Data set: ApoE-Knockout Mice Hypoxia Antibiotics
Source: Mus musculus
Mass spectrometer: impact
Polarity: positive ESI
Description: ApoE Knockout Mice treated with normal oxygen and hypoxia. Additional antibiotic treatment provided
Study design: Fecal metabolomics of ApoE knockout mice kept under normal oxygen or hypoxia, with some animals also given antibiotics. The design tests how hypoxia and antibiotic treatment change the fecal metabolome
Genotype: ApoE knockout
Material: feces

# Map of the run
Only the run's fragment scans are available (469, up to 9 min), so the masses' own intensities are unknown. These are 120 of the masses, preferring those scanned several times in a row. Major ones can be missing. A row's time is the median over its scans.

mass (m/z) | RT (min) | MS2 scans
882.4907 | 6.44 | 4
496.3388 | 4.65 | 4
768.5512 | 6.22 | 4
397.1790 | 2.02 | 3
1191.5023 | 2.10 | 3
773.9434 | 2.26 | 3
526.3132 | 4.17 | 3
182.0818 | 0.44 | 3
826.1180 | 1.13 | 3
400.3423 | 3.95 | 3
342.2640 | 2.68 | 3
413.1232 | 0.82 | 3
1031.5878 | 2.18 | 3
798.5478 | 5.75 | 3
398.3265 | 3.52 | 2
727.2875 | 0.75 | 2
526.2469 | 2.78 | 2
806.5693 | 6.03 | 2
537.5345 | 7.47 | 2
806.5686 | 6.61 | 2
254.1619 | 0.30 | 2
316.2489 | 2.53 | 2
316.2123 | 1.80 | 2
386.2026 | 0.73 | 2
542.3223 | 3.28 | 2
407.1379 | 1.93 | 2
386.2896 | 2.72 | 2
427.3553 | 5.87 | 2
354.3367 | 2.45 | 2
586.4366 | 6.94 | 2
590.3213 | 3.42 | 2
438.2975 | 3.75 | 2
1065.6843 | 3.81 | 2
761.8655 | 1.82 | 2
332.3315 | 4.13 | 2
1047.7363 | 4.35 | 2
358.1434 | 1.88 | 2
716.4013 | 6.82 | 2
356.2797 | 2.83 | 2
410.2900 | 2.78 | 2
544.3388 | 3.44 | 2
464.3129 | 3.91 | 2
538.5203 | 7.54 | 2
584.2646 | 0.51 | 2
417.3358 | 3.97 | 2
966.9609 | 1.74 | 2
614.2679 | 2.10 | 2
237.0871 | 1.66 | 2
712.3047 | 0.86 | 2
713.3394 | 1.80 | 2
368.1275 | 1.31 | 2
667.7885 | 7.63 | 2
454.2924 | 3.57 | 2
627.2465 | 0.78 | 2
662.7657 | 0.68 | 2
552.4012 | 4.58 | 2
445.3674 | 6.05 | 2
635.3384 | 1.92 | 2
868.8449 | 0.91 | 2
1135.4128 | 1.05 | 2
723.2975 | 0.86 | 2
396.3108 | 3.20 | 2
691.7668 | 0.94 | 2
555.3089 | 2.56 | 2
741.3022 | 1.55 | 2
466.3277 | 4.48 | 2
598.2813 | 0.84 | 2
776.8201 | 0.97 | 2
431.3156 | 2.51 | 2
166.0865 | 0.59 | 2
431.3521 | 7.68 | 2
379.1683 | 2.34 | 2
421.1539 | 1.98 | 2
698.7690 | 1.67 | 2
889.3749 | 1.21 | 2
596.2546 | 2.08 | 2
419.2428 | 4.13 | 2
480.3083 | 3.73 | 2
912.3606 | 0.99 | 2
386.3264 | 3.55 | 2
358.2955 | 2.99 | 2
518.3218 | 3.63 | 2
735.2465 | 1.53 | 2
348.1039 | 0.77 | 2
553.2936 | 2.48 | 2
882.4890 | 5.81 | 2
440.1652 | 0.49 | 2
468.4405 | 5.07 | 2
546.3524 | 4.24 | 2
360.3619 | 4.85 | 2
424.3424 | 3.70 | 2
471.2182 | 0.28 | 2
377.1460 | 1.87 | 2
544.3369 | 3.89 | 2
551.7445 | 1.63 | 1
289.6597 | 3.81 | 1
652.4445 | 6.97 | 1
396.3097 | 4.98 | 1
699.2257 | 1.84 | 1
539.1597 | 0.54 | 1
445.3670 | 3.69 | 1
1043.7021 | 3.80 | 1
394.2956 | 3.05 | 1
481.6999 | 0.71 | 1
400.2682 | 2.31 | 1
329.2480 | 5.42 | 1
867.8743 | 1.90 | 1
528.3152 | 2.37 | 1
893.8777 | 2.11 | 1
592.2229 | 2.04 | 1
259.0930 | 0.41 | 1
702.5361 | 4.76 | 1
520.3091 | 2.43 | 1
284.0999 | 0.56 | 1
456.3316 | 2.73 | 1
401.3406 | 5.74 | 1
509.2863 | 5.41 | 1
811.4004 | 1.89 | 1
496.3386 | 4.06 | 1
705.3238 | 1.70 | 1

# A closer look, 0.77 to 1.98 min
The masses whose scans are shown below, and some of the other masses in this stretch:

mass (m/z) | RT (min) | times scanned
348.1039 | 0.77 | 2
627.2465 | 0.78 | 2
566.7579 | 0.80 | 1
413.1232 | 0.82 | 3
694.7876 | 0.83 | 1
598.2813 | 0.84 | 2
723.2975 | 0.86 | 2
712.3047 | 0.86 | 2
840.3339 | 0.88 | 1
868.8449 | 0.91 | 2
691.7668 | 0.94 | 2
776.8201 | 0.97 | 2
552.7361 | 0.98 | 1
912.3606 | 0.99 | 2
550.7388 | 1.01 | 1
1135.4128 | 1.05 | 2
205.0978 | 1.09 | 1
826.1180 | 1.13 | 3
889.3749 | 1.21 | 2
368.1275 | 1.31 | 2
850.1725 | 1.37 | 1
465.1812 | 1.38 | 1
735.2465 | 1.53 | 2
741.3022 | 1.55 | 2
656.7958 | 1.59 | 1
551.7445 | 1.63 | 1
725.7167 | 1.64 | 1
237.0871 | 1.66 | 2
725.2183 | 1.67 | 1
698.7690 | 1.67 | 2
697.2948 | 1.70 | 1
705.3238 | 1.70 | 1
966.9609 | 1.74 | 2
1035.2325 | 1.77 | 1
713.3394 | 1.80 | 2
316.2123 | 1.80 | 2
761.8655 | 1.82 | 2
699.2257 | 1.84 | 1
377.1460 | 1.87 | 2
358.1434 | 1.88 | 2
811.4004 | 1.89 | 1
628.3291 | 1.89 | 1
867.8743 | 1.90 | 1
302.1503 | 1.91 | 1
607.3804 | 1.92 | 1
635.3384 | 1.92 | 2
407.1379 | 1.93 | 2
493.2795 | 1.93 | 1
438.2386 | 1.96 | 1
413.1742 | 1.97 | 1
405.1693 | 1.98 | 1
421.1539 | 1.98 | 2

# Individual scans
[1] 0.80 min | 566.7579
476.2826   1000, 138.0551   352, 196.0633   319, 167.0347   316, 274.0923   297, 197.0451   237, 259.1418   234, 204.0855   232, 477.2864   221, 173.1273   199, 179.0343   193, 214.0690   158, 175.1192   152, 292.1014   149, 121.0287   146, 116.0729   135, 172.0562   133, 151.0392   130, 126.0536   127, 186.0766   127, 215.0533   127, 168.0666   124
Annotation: Fragments with one fitting formula: 138.0551 C7H8NO2+.

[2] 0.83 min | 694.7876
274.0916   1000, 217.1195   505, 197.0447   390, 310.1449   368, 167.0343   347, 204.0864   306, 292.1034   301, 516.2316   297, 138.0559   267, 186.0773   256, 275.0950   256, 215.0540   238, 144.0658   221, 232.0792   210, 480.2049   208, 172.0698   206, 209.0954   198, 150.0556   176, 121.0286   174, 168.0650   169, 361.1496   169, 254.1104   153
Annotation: Fragments with one fitting formula: 144.0658 C6H10NO3+.

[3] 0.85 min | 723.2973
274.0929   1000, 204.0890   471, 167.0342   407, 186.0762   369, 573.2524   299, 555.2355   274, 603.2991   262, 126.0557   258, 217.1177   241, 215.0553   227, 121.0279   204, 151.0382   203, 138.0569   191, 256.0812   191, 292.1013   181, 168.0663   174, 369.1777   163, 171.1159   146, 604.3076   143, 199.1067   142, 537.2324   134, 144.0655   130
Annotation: Fragments with one fitting formula: 168.0663 C8H10NO3+, 144.0655 C6H10NO3+, 126.0557 C6H8NO2+.

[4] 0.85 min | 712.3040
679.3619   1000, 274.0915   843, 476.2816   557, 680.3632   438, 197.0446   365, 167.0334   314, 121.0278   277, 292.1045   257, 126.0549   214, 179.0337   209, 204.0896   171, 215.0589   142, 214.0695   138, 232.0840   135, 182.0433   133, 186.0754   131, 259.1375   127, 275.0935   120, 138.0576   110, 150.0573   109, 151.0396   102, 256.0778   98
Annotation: Fragments with one fitting formula: 126.0549 C6H8NO2+.

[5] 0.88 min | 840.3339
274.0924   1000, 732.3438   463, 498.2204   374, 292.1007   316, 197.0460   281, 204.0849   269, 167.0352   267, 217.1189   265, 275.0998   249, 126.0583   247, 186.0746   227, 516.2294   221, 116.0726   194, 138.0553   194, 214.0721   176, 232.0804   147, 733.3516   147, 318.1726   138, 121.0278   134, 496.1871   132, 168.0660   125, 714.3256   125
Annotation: Mass differences fit C12H20O10 to 516.2294. Fragments with one fitting formula: 168.0660 C8H10NO3+, 138.0553 C7H8NO2+.

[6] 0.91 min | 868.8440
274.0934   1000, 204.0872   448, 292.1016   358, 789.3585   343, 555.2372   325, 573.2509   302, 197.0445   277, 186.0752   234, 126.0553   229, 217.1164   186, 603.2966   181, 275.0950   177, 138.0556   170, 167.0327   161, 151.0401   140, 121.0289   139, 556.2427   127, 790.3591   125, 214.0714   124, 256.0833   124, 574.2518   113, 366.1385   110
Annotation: Fragments with one fitting formula: 138.0556 C7H8NO2+, 126.0553 C6H8NO2+.

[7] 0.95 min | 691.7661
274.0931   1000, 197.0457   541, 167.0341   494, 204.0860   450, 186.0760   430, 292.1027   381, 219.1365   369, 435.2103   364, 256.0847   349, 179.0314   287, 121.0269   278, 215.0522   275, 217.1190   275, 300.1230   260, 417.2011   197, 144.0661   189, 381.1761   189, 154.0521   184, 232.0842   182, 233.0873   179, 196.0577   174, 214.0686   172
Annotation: Fragments with one fitting formula: 144.0661 C6H10NO3+.

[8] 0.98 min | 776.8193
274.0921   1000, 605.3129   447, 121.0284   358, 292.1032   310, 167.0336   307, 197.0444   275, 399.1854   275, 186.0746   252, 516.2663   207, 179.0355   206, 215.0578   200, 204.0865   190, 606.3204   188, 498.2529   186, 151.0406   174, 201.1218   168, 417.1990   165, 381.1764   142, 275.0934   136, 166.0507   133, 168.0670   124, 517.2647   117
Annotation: No annotation.

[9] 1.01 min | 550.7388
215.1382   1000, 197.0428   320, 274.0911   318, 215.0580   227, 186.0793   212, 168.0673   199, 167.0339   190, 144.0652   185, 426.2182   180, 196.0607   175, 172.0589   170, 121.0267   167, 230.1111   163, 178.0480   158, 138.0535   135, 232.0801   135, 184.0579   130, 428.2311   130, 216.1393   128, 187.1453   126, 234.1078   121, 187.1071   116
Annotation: Fragments with one fitting formula: 144.0652 C6H10NO3+.

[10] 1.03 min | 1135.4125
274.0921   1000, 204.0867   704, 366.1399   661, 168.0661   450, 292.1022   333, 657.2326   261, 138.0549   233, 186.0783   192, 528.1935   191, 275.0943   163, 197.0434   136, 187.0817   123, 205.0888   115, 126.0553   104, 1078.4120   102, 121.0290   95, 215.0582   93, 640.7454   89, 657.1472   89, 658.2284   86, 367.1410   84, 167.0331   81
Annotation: Fragments with one fitting formula: 168.0661 C8H10NO3+, 138.0549 C7H8NO2+, 126.0553 C6H8NO2+.

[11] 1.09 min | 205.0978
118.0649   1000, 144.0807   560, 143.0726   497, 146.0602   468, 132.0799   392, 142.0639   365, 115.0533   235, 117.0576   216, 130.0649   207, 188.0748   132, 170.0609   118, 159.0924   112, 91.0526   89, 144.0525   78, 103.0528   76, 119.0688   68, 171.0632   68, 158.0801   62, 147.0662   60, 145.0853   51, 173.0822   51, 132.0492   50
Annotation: The ion is C11H13N2O2+. A better scan would help confirm this. Confidence 0.94.
Peaks:
- 115.0533 C9H7+ (C2H6N2O2 lost)
- 117.0576 C8H7N+•
- 118.0649 C8H8N+ (C3H5NO2 lost)
- 130.0649 C9H8N+ (C2H5NO2 lost)
- 132.0799 C9H10N+ (C2H3NO2 lost)
- 143.0726 C10H9N+•
- 144.0807 C10H10N+ (CH3NO2 lost)
- 146.0602 C9H8NO+ (C2H5NO lost)
- 159.0924 C10H11N2+ (CH2O2 lost)
- 170.0609 C11H8NO+ (H2O + NH3 lost)

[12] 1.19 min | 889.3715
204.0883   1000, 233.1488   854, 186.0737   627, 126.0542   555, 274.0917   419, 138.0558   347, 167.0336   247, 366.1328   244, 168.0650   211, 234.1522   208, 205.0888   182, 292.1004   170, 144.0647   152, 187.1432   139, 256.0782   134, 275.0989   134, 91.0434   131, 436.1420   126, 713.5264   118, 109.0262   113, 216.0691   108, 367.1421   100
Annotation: Tentative composition C35H61N4O22+. Confidence 0.71.
Peaks:
- 109.0262 C4H3N3O+•
- 126.0542 C6H8NO2+
- 138.0558 C7H8NO2+
- 144.0647 C6H10NO3+
- 167.0336 C8H7O4+
- 168.0650 C8H10NO3+
- 187.1432 C9H19N2O2+
- 204.0883 C11H12N2O2+•
- 233.1488 C10H21N2O4+
- 256.0782 C6H14N3O8+
- 274.0917 C11H16NO7+
- 275.0989 C9H15N4O6+
- 366.1328 C21H20NO5+
- 367.1421 C21H21NO5+•
- 436.1420 C12H26N3O14+

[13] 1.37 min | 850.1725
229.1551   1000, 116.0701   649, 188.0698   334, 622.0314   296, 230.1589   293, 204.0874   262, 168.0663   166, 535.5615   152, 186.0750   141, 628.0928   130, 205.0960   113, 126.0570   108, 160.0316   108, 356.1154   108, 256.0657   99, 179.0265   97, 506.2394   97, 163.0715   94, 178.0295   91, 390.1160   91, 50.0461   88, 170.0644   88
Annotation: Fragments with one fitting formula: 168.0663 C8H10NO3+, 116.0701 C5H10NO2+.

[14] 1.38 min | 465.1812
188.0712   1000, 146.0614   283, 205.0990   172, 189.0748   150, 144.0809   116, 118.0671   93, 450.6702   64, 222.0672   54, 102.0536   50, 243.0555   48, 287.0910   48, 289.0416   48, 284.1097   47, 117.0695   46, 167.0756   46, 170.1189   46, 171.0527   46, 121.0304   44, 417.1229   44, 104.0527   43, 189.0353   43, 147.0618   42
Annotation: Tentative composition C21H29N4O6S+. Confidence 0.61.
Possible structures for C21H28N4O6S [M+H]+ (probability):
- 15% CSCCC(NC(=O)C(N)CCC(=O)O)C(=O)NC(Cc1c[nH]c2ccccc12)C(=O)O
- 10% CSCCC(N)C(=O)NC(CCC(=O)O)C(=O)NC(Cc1c[nH]c2ccccc12)C(=O)O
- 75% not listed
Peaks:
- 104.0527 C4H10NS+
- 117.0695 C9H9+
- 144.0809 C10H10N+
- 188.0712 C11H10NO2+
- 284.1097 C17H18NOS+
- 287.0910 C16H15O5+
- 417.1229 C19H21N4O5S+

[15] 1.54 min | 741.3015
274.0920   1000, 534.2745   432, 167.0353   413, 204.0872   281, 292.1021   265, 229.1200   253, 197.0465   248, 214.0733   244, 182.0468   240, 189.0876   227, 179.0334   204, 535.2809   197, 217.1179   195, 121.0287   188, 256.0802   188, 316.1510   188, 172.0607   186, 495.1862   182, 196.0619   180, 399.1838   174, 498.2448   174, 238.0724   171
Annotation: Unassigned.

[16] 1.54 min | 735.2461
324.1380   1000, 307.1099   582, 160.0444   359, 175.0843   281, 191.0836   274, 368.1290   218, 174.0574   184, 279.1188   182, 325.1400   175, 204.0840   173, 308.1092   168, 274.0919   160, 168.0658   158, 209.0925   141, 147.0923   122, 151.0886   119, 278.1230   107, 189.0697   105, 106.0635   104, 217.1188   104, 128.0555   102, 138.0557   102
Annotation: Tentative composition C32H43N6O10S2+. A better scan would help confirm this. Confidence 0.87.
Peaks:
- 138.0557 C7H8NO2+
- 147.0923 C9H11N2+
- 168.0658 C8H10NO3+
- 174.0574 C7H12NO2S+
- 204.0840 C12H14NS+
- 209.0925 C10H13N2O3+

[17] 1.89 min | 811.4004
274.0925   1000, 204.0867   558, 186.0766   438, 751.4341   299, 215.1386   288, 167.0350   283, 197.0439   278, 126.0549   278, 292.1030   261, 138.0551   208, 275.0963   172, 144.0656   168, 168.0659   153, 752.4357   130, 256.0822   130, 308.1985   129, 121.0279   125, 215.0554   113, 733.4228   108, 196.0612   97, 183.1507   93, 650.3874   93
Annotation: Fragments with one fitting formula: 168.0659 C8H10NO3+, 144.0656 C6H10NO3+, 138.0551 C7H8NO2+, 126.0549 C6H8NO2+.

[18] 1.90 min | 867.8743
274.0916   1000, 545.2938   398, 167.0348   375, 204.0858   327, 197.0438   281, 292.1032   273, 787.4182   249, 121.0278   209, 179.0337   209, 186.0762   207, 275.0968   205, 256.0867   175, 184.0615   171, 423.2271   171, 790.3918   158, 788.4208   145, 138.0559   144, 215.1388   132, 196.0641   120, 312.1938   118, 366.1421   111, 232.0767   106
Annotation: No annotation.

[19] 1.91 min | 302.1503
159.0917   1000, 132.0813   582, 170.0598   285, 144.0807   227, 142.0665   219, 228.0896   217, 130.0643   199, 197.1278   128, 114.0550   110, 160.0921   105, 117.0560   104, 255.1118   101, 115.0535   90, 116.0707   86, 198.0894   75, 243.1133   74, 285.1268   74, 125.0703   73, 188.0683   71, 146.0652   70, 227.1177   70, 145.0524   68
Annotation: [M+H]+ of C16H19N3O3; probably trp-pro, NC(Cc1c[nH]c2ccccc12)C(=O)N1CCCC1C(=O)O or a near isomer. Confidence 0.80.
Peaks:
- 114.0550 C5H8NO2+
- 115.0535 C9H7+
- 116.0707 C5H10NO2+
- 125.0703 C6H9N2O+
- 130.0643 C9H8N+
- 132.0813 C9H10N+
- 144.0807 C10H10N+
- 159.0917 C10H11N2+
- 170.0598 C11H8NO+
- 197.1278 C10H17N2O2+
- 227.1177 C14H15N2O+ (C2H5NO2 lost)
- 228.0896 C13H12N2O2+•
- 243.1133 C14H15N2O2+ (C2H5NO lost)
- 255.1118 C15H15N2O2+ (CH5NO lost)

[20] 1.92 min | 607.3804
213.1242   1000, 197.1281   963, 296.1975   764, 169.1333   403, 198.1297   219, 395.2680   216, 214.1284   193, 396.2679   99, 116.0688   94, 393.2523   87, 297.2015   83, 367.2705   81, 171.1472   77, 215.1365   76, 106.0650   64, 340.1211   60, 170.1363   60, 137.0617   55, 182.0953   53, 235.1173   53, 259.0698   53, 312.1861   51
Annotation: Tentatively CC(C)C(NC(=O)C1CCCN1)C(=O)NC(C(=O)NC(C(=O)N1CCCC1C(=O)N1CCCC1C(=O)O)C(C)C)C(C)C or a related isomer (C30H50N6O7, [M+H]+). Confidence 0.62. Class: Polypeptides.
Peaks:
- 106.0650 C7H8N+
- 169.1333 C9H17N2O+
- 197.1281 C10H17N2O2+
- 213.1242 C10H17N2O3+
- 235.1173 C10H19O6+
- 296.1975 C15H26N3O3+

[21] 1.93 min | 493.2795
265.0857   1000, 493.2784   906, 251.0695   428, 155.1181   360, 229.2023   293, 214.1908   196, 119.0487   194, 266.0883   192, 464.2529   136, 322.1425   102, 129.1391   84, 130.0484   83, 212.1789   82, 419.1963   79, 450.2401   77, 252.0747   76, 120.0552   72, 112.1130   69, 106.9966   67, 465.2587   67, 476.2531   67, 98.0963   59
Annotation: C28H37N4O4+; most likely C28H36N4O4 as [M+H]+. No structure assigned. Confidence 0.92.
Possible structures for C28H36N4O4 [M+H]+ (probability):
- 27% O=C1C2c3cc(ccc3OC2c2ccc(O)cc2)C2CC(O)=NCCCN1CCCCNCCCN2
- 15% O=C1CC2NCCCNCCCCN(CCCN1)C(=O)C=Cc1ccc(O)c(c1)Oc1ccc2cc1
- 14% O=C1CC2NCCCNCCCCN(CCCN1)C(=O)C1c3c(cccc32)OC1c1ccc(O)cc1
- 44% not listed
Peaks:
- 98.0963 C6H12N+
- 112.1130 C7H14N+
- 119.0487 C8H7O+
- 120.0552 C6H6N3+
- 129.1391 C7H17N2+
- 155.1181 C8H15N2O+
- 214.1908 C11H24N3O+
- 229.2023 C11H25N4O+
- 251.0695 C16H11O3+
- 265.0857 C17H13O3+
- 419.1963 C25H27N2O4+ (C3H10N2 lost)
- 450.2401 C26H32N3O4+ (C2H5N lost)
- 464.2529 C27H34N3O4+ (CH3N lost)
- 476.2531 C28H34N3O4+ (NH3 lost)
- 493.2784 precursor

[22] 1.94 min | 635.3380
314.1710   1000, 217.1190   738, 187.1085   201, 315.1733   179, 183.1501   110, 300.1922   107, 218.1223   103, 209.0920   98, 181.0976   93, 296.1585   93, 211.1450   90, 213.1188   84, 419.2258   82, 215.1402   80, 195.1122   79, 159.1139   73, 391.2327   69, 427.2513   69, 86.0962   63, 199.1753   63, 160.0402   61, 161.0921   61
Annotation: Tentative composition C30H47N6O9+. Confidence 0.75.
Peaks:
- 86.0962 C5H12N+
- 160.0402 C9H6NO2+
- 161.0921 C6H13N2O3+
- 181.0976 C9H13N2O2+
- 183.1501 C10H19N2O+
- 187.1085 C8H15N2O3+
- 195.1122 C10H15N2O2+
- 209.0920 C10H13N2O3+
- 211.1450 C11H19N2O2+
- 213.1188 C5H17N4O5+
- 300.1922 C14H26N3O4+
- 314.1710 C14H24N3O5+

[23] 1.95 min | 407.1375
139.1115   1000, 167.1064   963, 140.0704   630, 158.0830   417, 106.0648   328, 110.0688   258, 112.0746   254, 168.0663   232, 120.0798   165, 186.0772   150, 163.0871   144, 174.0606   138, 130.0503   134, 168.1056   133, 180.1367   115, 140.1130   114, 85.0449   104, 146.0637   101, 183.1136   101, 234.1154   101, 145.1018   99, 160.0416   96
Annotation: Tentatively CC1(C)SC2C(NC(=O)C(NC(=O)CN)c3ccccc3)C(=O)N2C1C(=O)O or a related isomer (C18H22N4O5S, [M+H]+). Confidence 0.50.
Possible structures for C18H22N4O5S [M+H]+ (probability):
- 35% CC1(C)SC2C(NC(=O)C(NC(=O)CN)c3ccccc3)C(=O)N2C1C(=O)O
- 10% CNC(=O)NC(C(=O)NC1C(=O)N2C1SC(C)(C)C2C(=O)O)c1ccccc1
- 3% CC1(C)SC2C(NC(=O)C(N)c3ccccc3)C(=O)N2C1C(=O)NCC(=O)O (in silico)
- 52% not listed
Peaks:
- 106.0648 C7H8N+
- 120.0798 C8H10N+
- 130.0503 C5H8NO3+
- 139.1115 C9H15O+
- 140.0704 C7H10NO2+
- 145.1018 C11H13+
- 146.0637 C6H12NOS+
- 158.0830 C10H10N2+•
- 163.0871 C9H11N2O+
- 167.1064 C10H15O2+
- 168.0663 C8H10NO3+
- 180.1367 C9H16N4+•
- 183.1136 C9H15N2O2+

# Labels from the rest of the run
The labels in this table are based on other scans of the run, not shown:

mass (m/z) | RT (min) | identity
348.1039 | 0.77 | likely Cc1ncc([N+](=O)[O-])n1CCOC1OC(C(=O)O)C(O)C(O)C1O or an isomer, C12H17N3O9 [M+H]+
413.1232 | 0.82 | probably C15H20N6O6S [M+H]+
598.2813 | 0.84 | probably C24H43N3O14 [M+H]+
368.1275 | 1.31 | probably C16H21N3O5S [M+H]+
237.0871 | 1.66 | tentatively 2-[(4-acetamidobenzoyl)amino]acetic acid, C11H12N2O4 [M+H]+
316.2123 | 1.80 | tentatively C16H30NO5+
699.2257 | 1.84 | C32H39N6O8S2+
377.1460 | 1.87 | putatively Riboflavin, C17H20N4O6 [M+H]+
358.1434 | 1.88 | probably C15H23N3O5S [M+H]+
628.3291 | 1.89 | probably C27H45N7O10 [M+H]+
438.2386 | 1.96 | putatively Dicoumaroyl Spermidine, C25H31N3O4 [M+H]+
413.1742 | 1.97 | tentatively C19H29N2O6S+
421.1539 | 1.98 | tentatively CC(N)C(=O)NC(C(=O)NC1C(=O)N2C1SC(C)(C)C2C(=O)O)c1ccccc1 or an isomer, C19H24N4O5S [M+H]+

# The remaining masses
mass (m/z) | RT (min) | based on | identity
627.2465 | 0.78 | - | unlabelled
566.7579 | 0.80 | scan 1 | unlabelled
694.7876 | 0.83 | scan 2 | unlabelled
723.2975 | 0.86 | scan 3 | unlabelled
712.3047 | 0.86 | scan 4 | unlabelled
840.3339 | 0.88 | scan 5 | unlabelled
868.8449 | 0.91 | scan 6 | unlabelled
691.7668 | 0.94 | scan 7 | unlabelled
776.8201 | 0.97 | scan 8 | unlabelled
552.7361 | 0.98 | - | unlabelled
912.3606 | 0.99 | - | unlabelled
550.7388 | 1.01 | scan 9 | unlabelled
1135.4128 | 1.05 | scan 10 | unlabelled
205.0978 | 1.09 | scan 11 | probably C11H13N2O2+
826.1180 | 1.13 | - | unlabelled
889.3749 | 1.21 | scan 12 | tentatively C35H61N4O22+
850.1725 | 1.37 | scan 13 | unlabelled
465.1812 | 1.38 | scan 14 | tentatively C21H29N4O6S+
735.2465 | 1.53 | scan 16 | tentatively C32H43N6O10S2+
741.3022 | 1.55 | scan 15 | unlabelled
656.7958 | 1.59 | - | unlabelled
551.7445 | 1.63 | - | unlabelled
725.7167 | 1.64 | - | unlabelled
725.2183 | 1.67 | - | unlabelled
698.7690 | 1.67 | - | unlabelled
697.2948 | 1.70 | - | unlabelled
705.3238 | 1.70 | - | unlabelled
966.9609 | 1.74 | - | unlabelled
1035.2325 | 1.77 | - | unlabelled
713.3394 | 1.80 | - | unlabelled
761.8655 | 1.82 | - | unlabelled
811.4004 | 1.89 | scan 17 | unlabelled
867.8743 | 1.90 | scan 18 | unlabelled
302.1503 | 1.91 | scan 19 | likely trp-pro or an isomer, C16H19N3O3 [M+H]+
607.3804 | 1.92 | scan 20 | tentatively CC(C)C(NC(=O)C1CCCN1)C(=O)NC(C(=O)NC(C(=O)N1CCCC1C(=O)N1CCCC1C(=O)O)C(C)C)C(C)C or an isomer, C30H50N6O7 [M+H]+
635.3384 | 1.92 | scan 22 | tentatively C30H47N6O9+
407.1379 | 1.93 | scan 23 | tentatively CC1(C)SC2C(NC(=O)C(NC(=O)CN)c3ccccc3)C(=O)N2C1C(=O)O or an isomer, C18H22N4O5S [M+H]+
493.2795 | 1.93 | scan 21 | probably C28H36N4O4 [M+H]+
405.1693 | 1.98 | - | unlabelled